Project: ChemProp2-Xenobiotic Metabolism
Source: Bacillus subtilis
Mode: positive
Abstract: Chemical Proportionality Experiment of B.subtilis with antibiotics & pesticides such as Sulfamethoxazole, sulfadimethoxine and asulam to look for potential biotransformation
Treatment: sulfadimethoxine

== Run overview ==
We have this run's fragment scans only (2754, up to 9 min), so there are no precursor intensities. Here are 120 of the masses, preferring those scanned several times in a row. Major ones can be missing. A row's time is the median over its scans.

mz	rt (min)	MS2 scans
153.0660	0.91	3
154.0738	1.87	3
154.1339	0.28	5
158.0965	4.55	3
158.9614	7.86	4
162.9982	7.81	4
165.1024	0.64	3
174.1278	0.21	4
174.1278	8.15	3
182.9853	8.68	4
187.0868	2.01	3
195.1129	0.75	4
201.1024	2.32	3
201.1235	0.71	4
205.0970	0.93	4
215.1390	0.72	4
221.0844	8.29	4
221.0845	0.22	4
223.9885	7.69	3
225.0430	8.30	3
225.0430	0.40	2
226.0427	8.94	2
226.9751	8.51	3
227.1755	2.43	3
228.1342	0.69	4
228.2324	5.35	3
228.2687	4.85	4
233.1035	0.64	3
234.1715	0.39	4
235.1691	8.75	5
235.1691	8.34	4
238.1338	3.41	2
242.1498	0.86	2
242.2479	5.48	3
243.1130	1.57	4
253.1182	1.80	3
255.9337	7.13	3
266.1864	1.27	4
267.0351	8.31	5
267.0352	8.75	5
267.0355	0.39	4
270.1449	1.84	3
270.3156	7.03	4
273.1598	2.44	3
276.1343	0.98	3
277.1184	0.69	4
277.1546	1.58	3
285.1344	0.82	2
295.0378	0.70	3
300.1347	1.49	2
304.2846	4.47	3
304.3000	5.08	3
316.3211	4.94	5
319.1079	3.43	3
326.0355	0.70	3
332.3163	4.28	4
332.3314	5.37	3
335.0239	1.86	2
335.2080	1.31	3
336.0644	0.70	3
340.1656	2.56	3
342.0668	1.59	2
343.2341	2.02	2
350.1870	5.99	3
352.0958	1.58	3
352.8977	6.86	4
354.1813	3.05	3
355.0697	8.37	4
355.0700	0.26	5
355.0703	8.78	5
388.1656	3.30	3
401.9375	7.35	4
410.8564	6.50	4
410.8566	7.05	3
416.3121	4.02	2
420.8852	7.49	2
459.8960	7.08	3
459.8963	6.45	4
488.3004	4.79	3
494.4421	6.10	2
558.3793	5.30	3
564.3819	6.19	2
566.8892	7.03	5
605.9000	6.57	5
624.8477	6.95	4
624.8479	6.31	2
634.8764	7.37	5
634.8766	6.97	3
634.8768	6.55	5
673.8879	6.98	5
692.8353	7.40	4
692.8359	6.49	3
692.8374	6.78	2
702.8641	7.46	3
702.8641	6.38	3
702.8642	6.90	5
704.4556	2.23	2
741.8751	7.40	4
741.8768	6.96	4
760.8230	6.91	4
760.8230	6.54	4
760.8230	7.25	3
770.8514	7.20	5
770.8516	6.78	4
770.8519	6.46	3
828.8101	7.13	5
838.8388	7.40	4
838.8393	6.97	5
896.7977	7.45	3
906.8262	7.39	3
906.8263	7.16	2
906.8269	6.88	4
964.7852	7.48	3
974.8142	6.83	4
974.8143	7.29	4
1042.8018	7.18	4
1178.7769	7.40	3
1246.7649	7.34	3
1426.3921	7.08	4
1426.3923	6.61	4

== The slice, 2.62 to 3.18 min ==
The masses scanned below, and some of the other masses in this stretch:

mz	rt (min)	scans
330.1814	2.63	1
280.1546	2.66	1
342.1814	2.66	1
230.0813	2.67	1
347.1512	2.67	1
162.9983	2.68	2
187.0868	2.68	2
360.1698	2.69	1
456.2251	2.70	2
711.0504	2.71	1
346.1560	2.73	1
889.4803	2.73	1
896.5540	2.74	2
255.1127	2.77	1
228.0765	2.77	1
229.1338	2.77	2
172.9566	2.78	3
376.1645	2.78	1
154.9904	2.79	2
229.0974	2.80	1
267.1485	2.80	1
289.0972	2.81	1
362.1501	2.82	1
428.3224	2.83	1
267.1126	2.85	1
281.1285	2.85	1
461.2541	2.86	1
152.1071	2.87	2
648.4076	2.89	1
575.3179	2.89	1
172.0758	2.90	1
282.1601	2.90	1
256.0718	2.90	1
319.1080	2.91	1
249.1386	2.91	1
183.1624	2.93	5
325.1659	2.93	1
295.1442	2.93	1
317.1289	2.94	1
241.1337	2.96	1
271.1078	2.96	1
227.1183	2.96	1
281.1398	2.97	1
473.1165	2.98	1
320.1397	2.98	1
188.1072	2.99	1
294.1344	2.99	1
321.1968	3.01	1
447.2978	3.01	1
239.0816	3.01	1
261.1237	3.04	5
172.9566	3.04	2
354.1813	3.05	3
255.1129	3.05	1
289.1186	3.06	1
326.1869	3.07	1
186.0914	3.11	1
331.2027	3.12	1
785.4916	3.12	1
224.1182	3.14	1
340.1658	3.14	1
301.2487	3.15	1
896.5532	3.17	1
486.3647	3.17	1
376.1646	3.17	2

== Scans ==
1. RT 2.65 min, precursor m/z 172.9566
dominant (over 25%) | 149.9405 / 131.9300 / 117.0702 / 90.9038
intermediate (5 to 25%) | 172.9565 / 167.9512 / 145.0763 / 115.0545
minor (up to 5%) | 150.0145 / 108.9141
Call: Likely inorganic or metal-containing ion.

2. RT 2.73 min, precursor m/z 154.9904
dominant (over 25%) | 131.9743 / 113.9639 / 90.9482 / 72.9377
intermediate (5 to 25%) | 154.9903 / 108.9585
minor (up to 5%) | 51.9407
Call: Likely inorganic or metal-containing ion.

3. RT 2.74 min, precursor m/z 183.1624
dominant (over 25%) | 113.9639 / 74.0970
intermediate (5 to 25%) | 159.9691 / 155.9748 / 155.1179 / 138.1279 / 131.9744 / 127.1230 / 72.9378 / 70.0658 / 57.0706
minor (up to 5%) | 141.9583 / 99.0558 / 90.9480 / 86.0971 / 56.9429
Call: By mass alone: 138.1279 C9H16N+, 127.1230 C7H15N2+. Formula: undetermined. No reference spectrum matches.

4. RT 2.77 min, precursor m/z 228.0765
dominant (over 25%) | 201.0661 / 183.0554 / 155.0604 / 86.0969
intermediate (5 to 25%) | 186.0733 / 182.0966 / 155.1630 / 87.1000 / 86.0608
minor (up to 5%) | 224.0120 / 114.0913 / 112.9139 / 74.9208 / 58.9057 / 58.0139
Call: C12H10N3O2+; most likely C12H9N3O2 as [M+H]+. No structure assigned.
Annotated peaks:
  155.0604 = C10H7N2+ (loss of C2H3NO2)
  183.0554 = C11H7N2O+ (loss of CH3NO)
  201.0661 = C11H9N2O2+ (loss of HCN)
Possible structures for C12H9N3O2 [M+H]+ (probability):
  0.19 3-amino-4-(1H-indol-3-yl)-1H-pyrrole-2,5-dione, NC1=C(c2c[nH]c3ccccc23)C(=O)NC1=O
  0.13 1-oxo-2,9-dihydropyrido[3,4-b]indole-3-carboxamide, NC(=O)c1cc2c([nH]c3ccccc32)c(=O)[nH]1
  0.04 NC(=O)c1nccc2c1[nH]c1ccc(O)cc12 (in silico)
  0.04 NC(=O)c1nccc2c1[nH]c1c(O)cccc12 (in silico)
  0.60 not listed

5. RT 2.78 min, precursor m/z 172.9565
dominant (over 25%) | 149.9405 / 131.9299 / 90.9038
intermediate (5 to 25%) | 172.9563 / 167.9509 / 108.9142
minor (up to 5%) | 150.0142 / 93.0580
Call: Likely inorganic or metal-containing ion.

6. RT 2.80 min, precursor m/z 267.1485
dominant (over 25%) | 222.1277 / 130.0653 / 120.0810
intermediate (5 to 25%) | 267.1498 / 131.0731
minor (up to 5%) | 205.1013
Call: Ion formula C17H19N2O+; adduct and structure open.
Annotated peaks:
  120.0810 = C8H10N+
  130.0653 = C9H8N+
  131.0731 = C9H9N+•
  205.1013 = C16H13+ (loss of CH6N2O)
  222.1277 = C16H16N+ (loss of CH3NO)
  267.1498 = precursor

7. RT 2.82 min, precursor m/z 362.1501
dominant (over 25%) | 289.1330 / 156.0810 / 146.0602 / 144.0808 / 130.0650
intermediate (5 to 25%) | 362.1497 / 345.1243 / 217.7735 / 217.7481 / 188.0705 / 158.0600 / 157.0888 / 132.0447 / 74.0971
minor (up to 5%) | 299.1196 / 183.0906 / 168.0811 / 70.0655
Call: C21H20N3O3+; most likely C21H19N3O3 as [M+H]+. No structure assigned. Class: Harmala alkaloids.
Annotated peaks:
  130.0650 = C9H8N+
  132.0447 = C8H6NO+
  144.0808 = C10H10N+
  146.0602 = C9H8NO+
  156.0810 = C11H10N+
  157.0888 = C11H11N+•
  158.0600 = C10H8NO+
  188.0705 = C11H10NO2+
  345.1243 = C21H17N2O3+ (loss of NH3)
  362.1497 = precursor
Possible structures for C21H19N3O3 [M+H]+ (probability):
  0.12 Indole-3-acetyl-L-tryptophan, O=C(Cc1c[nH]c2ccccc12)NC(Cc1c[nH]c2ccccc12)C(=O)O
  0.08 O=C(O)C1Cc2c([nH]c3ccccc23)C(Cc2c[nH]c3ccc(O)cc23)N1 (in silico)
  0.03 O=C(O)C1Cc2c([nH]c3ccccc23)C(Cc2c(O)[nH]c3ccccc23)N1 (in silico)
  0.77 not listed

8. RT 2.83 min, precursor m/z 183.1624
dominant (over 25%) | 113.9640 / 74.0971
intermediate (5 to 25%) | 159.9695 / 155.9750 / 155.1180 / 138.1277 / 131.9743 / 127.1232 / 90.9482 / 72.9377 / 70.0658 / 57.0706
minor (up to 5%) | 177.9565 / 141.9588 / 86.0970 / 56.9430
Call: By mass alone: 138.1277 C9H16N+, 127.1232 C7H15N2+. Formula: undetermined. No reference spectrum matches.

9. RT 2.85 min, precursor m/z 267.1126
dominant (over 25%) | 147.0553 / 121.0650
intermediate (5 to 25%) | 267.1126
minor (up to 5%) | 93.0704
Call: Tentative composition C16H15N2O2+.
Annotated peaks:
  93.0704 = C7H9+
  121.0650 = C8H9O+
  147.0553 = C8H7N2O+
  267.1126 = precursor

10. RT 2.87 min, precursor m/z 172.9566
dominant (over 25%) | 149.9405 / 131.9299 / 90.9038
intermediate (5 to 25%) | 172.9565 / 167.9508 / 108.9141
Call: Likely inorganic or metal-containing ion.

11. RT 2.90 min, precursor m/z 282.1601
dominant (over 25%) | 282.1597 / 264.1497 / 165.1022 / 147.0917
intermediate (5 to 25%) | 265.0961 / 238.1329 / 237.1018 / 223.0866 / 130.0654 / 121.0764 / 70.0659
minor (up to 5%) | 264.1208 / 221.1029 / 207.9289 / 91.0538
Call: C17H20N3O+; most likely C17H19N3O as [M+H]+. No structure assigned.
Annotated peaks:
  70.0659 = C4H8N+
  91.0538 = C7H7+
  121.0764 = C7H9N2+
  130.0654 = C9H8N+
  147.0917 = C9H11N2+
  165.1022 = C9H13N2O+
  223.0866 = C14H11N2O+ (loss of C3H9N)
  237.1018 = C15H13N2O+ (loss of C2H7N)
  264.1497 = C17H18N3+ (loss of H2O)
  282.1597 = precursor

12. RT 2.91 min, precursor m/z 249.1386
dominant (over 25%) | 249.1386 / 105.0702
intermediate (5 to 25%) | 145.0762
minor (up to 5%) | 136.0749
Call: Tentative composition C17H17N2+.
Annotated peaks:
  105.0702 = C8H9+
  145.0762 = C9H9N2+
  249.1386 = precursor

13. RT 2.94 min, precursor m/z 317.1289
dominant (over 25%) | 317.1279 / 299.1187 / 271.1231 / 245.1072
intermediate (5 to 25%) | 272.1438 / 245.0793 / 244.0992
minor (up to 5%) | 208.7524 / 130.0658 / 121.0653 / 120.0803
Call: Ion formula C20H17N2O2+; adduct and structure open.
Annotated peaks:
  120.0803 = C8H10N+
  245.1072 = C17H13N2+ (loss of C3H4O2)
  271.1231 = C19H15N2+ (loss of CH2O2)
  299.1187 = C20H15N2O+ (loss of H2O)
  317.1279 = precursor

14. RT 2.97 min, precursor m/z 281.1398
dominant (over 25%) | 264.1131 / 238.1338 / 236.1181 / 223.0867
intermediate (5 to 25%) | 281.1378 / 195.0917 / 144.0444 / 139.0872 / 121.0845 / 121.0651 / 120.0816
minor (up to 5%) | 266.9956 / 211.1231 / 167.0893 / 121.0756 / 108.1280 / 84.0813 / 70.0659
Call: C16H17N4O+; most likely C16H16N4O as [M+H]+. No structure assigned.
Annotated peaks:
  70.0659 = C4H8N+
  120.0816 = C8H10N+
  121.0651 = C8H9O+
  139.0872 = C7H11N2O+
  144.0444 = C9H6NO+
  195.0917 = C13H11N2+ (loss of C3H6N2O)
  223.0867 = C14H11N2O+ (loss of C2H6N2)
  236.1181 = C15H14N3+ (loss of CH3NO)
  238.1338 = C15H16N3+ (loss of HNCO)
  264.1131 = C16H14N3O+ (loss of NH3)
  281.1378 = precursor

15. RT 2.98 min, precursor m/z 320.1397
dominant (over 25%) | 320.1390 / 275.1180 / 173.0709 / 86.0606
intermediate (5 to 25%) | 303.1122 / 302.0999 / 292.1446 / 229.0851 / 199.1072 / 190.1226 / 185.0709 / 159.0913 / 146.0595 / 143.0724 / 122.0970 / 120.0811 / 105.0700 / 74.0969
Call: Ion formula C19H18N3O2+; adduct and structure open.
Annotated peaks:
  86.0606 = C4H8NO+
  105.0700 = C8H9+
  120.0811 = C8H10N+
  122.0970 = C8H12N+
  143.0724 = C10H9N+•
  146.0595 = C9H8NO+
  159.0913 = C10H11N2+
  173.0709 = C10H9N2O+
  185.0709 = C11H9N2O+
  229.0851 = C12H11N3O2+•
  275.1180 = C18H15N2O+ (loss of CH3NO)
  292.1446 = C18H18N3O+ (loss of CO)
  320.1390 = precursor

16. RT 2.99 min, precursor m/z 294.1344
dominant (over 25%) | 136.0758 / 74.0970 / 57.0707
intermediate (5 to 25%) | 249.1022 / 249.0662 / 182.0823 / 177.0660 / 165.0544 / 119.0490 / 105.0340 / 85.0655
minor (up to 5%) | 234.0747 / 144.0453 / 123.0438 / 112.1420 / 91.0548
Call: C15H20NO5+; most likely C15H19NO5 as [M+H]+. No structure assigned. Class: Carboxylic acids and derivatives.
Annotated peaks:
  57.0707 = C4H9+
  74.0970 = C4H12N+
  85.0655 = C5H9O+
  105.0340 = C7H5O+
  119.0490 = C8H7O+
  123.0438 = C7H7O2+
  136.0758 = C8H10NO+
  165.0544 = C9H9O3+
  182.0823 = C9H12NO3+

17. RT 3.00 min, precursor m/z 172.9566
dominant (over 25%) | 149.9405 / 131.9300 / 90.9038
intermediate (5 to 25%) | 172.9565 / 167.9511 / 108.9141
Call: Likely inorganic or metal-containing ion.

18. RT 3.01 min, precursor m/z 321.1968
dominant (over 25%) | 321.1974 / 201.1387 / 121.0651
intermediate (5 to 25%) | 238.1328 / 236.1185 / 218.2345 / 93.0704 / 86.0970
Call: Ion formula C21H25N2O+; adduct and structure open.
Annotated peaks:
  86.0970 = C5H12N+
  93.0704 = C7H9+
  121.0651 = C8H9O+
  201.1387 = C13H17N2+
  321.1974 = precursor

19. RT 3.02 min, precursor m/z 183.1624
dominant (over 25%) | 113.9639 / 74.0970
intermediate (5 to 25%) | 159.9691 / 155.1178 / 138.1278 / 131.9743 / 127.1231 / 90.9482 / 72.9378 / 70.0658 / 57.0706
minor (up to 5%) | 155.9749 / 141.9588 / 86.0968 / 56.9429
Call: By mass alone: 138.1278 C9H16N+, 127.1231 C7H15N2+, 74.0970 C4H12N+. Formula: undetermined. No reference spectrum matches.

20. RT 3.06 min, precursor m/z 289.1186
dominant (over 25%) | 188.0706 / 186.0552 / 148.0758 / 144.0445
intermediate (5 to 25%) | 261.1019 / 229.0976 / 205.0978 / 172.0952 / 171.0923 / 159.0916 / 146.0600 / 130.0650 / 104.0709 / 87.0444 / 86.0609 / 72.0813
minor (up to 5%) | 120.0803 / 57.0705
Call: C15H17N2O4+; most likely C15H16N2O4 as [M+H]+. No structure assigned.
Annotated peaks:
  57.0705 = C4H9+
  72.0813 = C4H10N+
  86.0609 = C4H8NO+
  87.0444 = C4H7O2+
  104.0709 = C4H10NO2+
  120.0803 = C8H10N+
  130.0650 = C9H8N+
  144.0445 = C9H6NO+
  146.0600 = C9H8NO+
  148.0758 = C9H10NO+
  159.0916 = C10H11N2+
  171.0923 = C11H11N2+
  186.0552 = C11H8NO2+
  188.0706 = C11H10NO2+
  205.0978 = C11H13N2O2+ (loss of C4H4O2)
  229.0976 = C13H13N2O2+ (loss of C2H4O2)

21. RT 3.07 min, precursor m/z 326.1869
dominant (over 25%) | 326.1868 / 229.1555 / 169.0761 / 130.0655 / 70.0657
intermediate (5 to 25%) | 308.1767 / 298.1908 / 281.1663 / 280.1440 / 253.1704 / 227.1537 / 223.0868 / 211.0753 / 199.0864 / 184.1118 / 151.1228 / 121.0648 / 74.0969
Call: Tentative composition C19H24N3O2+. A better scan would help confirm this.
Annotated peaks:
  70.0657 = C4H8N+
  74.0969 = C4H12N+
  121.0648 = C8H9O+
  130.0655 = C9H8N+
  151.1228 = C9H15N2+
  169.0761 = C11H9N2+
  184.1118 = C13H14N+
  199.0864 = C12H11N2O+
  211.0753 = C14H11O2+
  223.0868 = C14H11N2O+
  253.1704 = C17H21N2+ (loss of C2H3NO2)
  280.1440 = C17H18N3O+ (loss of C2H6O)
  281.1663 = C18H21N2O+ (loss of CH3NO)
  308.1767 = C19H22N3O+ (loss of H2O)
  326.1868 = precursor
Possible structures for C19H23N3O2 [M+H]+ (probability):
  0.10 CC(C)CC1(c2c[nH]c3ccccc23)NC(=O)C2CCCN2C1=O
  0.90 not listed

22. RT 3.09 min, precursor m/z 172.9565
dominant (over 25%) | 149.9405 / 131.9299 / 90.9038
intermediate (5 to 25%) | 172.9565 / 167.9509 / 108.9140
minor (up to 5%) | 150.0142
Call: Likely inorganic or metal-containing ion.

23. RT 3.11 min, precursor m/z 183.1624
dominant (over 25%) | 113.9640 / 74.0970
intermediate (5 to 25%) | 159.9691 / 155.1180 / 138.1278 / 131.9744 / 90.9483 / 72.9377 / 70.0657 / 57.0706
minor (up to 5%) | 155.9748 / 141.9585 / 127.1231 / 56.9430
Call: By mass alone: 138.1278 C9H16N+, 70.0657 C4H8N+. Formula: undetermined. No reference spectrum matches.

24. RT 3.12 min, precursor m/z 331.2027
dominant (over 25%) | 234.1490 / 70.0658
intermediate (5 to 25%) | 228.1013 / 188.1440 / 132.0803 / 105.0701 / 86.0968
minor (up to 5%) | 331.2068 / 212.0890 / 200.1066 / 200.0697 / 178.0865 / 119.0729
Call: By mass alone: 105.0701 C8H9+, 86.0968 C5H12N+. Formula: undetermined. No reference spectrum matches.

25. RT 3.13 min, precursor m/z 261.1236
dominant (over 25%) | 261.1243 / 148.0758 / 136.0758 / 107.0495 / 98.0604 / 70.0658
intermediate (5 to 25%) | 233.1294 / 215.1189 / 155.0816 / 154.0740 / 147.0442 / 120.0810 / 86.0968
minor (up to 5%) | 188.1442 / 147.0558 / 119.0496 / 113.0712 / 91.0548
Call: [M+H]+ of C14H16N2O3; probably cyclo(tyrosyl-prolyl), O=C1NC(Cc2ccc(O)cc2)C(=O)N2CCCC12 or a near isomer. Class: Carboxylic acids and derivatives.
Annotated peaks:
  70.0658 = C4H8N+
  86.0968 = C5H12N+
  98.0604 = C5H8NO+
  107.0495 = C7H7O+
  113.0712 = C5H9N2O+
  120.0810 = C8H10N+
  136.0758 = C8H10NO+
  147.0442 = C9H7O2+
  148.0758 = C9H10NO+
  155.0816 = C7H11N2O2+
  215.1189 = C13H15N2O+ (loss of CH2O2)
  233.1294 = C13H17N2O2+ (loss of CO)
  261.1243 = precursor

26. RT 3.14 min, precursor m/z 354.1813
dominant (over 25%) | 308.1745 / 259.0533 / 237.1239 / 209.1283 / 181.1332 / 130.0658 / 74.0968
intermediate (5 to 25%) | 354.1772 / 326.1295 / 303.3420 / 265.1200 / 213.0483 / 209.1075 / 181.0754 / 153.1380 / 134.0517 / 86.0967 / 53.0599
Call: C20H24N3O3+; most likely C20H23N3O3 as [M+H]+. No structure assigned.
Annotated peaks:
  74.0968 = C4H12N+
  86.0967 = C5H12N+
  130.0658 = C9H8N+
  153.1380 = C9H17N2+
  181.0754 = C12H9N2+
  181.1332 = C10H17N2O+
  209.1075 = C14H13N2+
  209.1283 = C11H17N2O2+
  237.1239 = C12H17N2O3+

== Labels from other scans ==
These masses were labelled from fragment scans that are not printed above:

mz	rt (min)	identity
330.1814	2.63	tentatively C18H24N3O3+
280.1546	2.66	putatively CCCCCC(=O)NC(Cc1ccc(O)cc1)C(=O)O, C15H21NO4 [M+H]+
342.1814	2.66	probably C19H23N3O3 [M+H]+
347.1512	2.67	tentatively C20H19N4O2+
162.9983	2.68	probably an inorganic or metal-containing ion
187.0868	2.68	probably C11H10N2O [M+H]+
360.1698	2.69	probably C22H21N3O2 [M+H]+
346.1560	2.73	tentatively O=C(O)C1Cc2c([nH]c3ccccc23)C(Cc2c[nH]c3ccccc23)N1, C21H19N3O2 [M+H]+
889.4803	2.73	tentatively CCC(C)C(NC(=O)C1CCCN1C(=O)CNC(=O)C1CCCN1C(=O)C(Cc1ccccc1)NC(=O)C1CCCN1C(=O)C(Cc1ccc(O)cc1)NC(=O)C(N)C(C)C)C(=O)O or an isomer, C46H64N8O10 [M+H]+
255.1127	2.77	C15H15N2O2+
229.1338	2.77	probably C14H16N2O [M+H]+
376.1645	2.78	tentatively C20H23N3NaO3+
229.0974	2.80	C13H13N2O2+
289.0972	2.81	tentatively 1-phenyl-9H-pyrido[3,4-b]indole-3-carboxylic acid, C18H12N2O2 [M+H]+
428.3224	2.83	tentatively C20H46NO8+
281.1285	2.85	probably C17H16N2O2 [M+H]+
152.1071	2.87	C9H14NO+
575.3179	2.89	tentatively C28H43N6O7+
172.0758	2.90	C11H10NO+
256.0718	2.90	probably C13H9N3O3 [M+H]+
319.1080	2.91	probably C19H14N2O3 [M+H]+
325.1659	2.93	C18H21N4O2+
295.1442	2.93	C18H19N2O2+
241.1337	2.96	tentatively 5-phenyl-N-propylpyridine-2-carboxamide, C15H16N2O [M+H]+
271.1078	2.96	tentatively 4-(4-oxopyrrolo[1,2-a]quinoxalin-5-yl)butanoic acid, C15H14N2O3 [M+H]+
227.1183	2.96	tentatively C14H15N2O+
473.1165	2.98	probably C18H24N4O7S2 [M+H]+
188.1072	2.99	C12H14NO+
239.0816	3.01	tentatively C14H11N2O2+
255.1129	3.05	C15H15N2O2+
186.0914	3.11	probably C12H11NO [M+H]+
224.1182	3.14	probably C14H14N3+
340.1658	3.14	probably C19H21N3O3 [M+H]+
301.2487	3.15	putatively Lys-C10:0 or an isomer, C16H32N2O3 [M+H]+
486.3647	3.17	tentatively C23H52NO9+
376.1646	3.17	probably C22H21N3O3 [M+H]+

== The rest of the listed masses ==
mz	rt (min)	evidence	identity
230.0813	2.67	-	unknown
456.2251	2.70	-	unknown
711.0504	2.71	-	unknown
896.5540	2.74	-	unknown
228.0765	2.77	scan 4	probably C12H9N3O2 [M+H]+
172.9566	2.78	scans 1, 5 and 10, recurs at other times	probably an inorganic or metal-containing ion (perhaps background, or a peak's tail)
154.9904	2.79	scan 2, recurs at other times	probably an inorganic or metal-containing ion (perhaps background, or a peak's tail)
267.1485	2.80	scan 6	C17H19N2O+
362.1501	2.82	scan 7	probably C21H19N3O3 [M+H]+
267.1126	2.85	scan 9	tentatively C16H15N2O2+
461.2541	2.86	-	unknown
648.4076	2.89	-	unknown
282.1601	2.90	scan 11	probably C17H19N3O [M+H]+
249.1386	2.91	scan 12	tentatively C17H17N2+
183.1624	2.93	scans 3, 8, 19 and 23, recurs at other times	unknown (perhaps background, or a peak's tail)
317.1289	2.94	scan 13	C20H17N2O2+
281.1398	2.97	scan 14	probably C16H16N4O [M+H]+
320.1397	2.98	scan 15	C19H18N3O2+
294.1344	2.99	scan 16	probably C15H19NO5 [M+H]+
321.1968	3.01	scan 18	C21H25N2O+
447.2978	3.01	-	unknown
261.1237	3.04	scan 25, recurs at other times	likely cyclo(tyrosyl-prolyl) or an isomer, C14H16N2O3 [M+H]+ (perhaps background, or a peak's tail)
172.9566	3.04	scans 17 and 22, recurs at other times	probably an inorganic or metal-containing ion (perhaps background, or a peak's tail)
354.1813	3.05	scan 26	probably C20H23N3O3 [M+H]+
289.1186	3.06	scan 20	probably C15H16N2O4 [M+H]+
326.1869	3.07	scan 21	tentatively C19H24N3O2+
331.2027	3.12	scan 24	unknown
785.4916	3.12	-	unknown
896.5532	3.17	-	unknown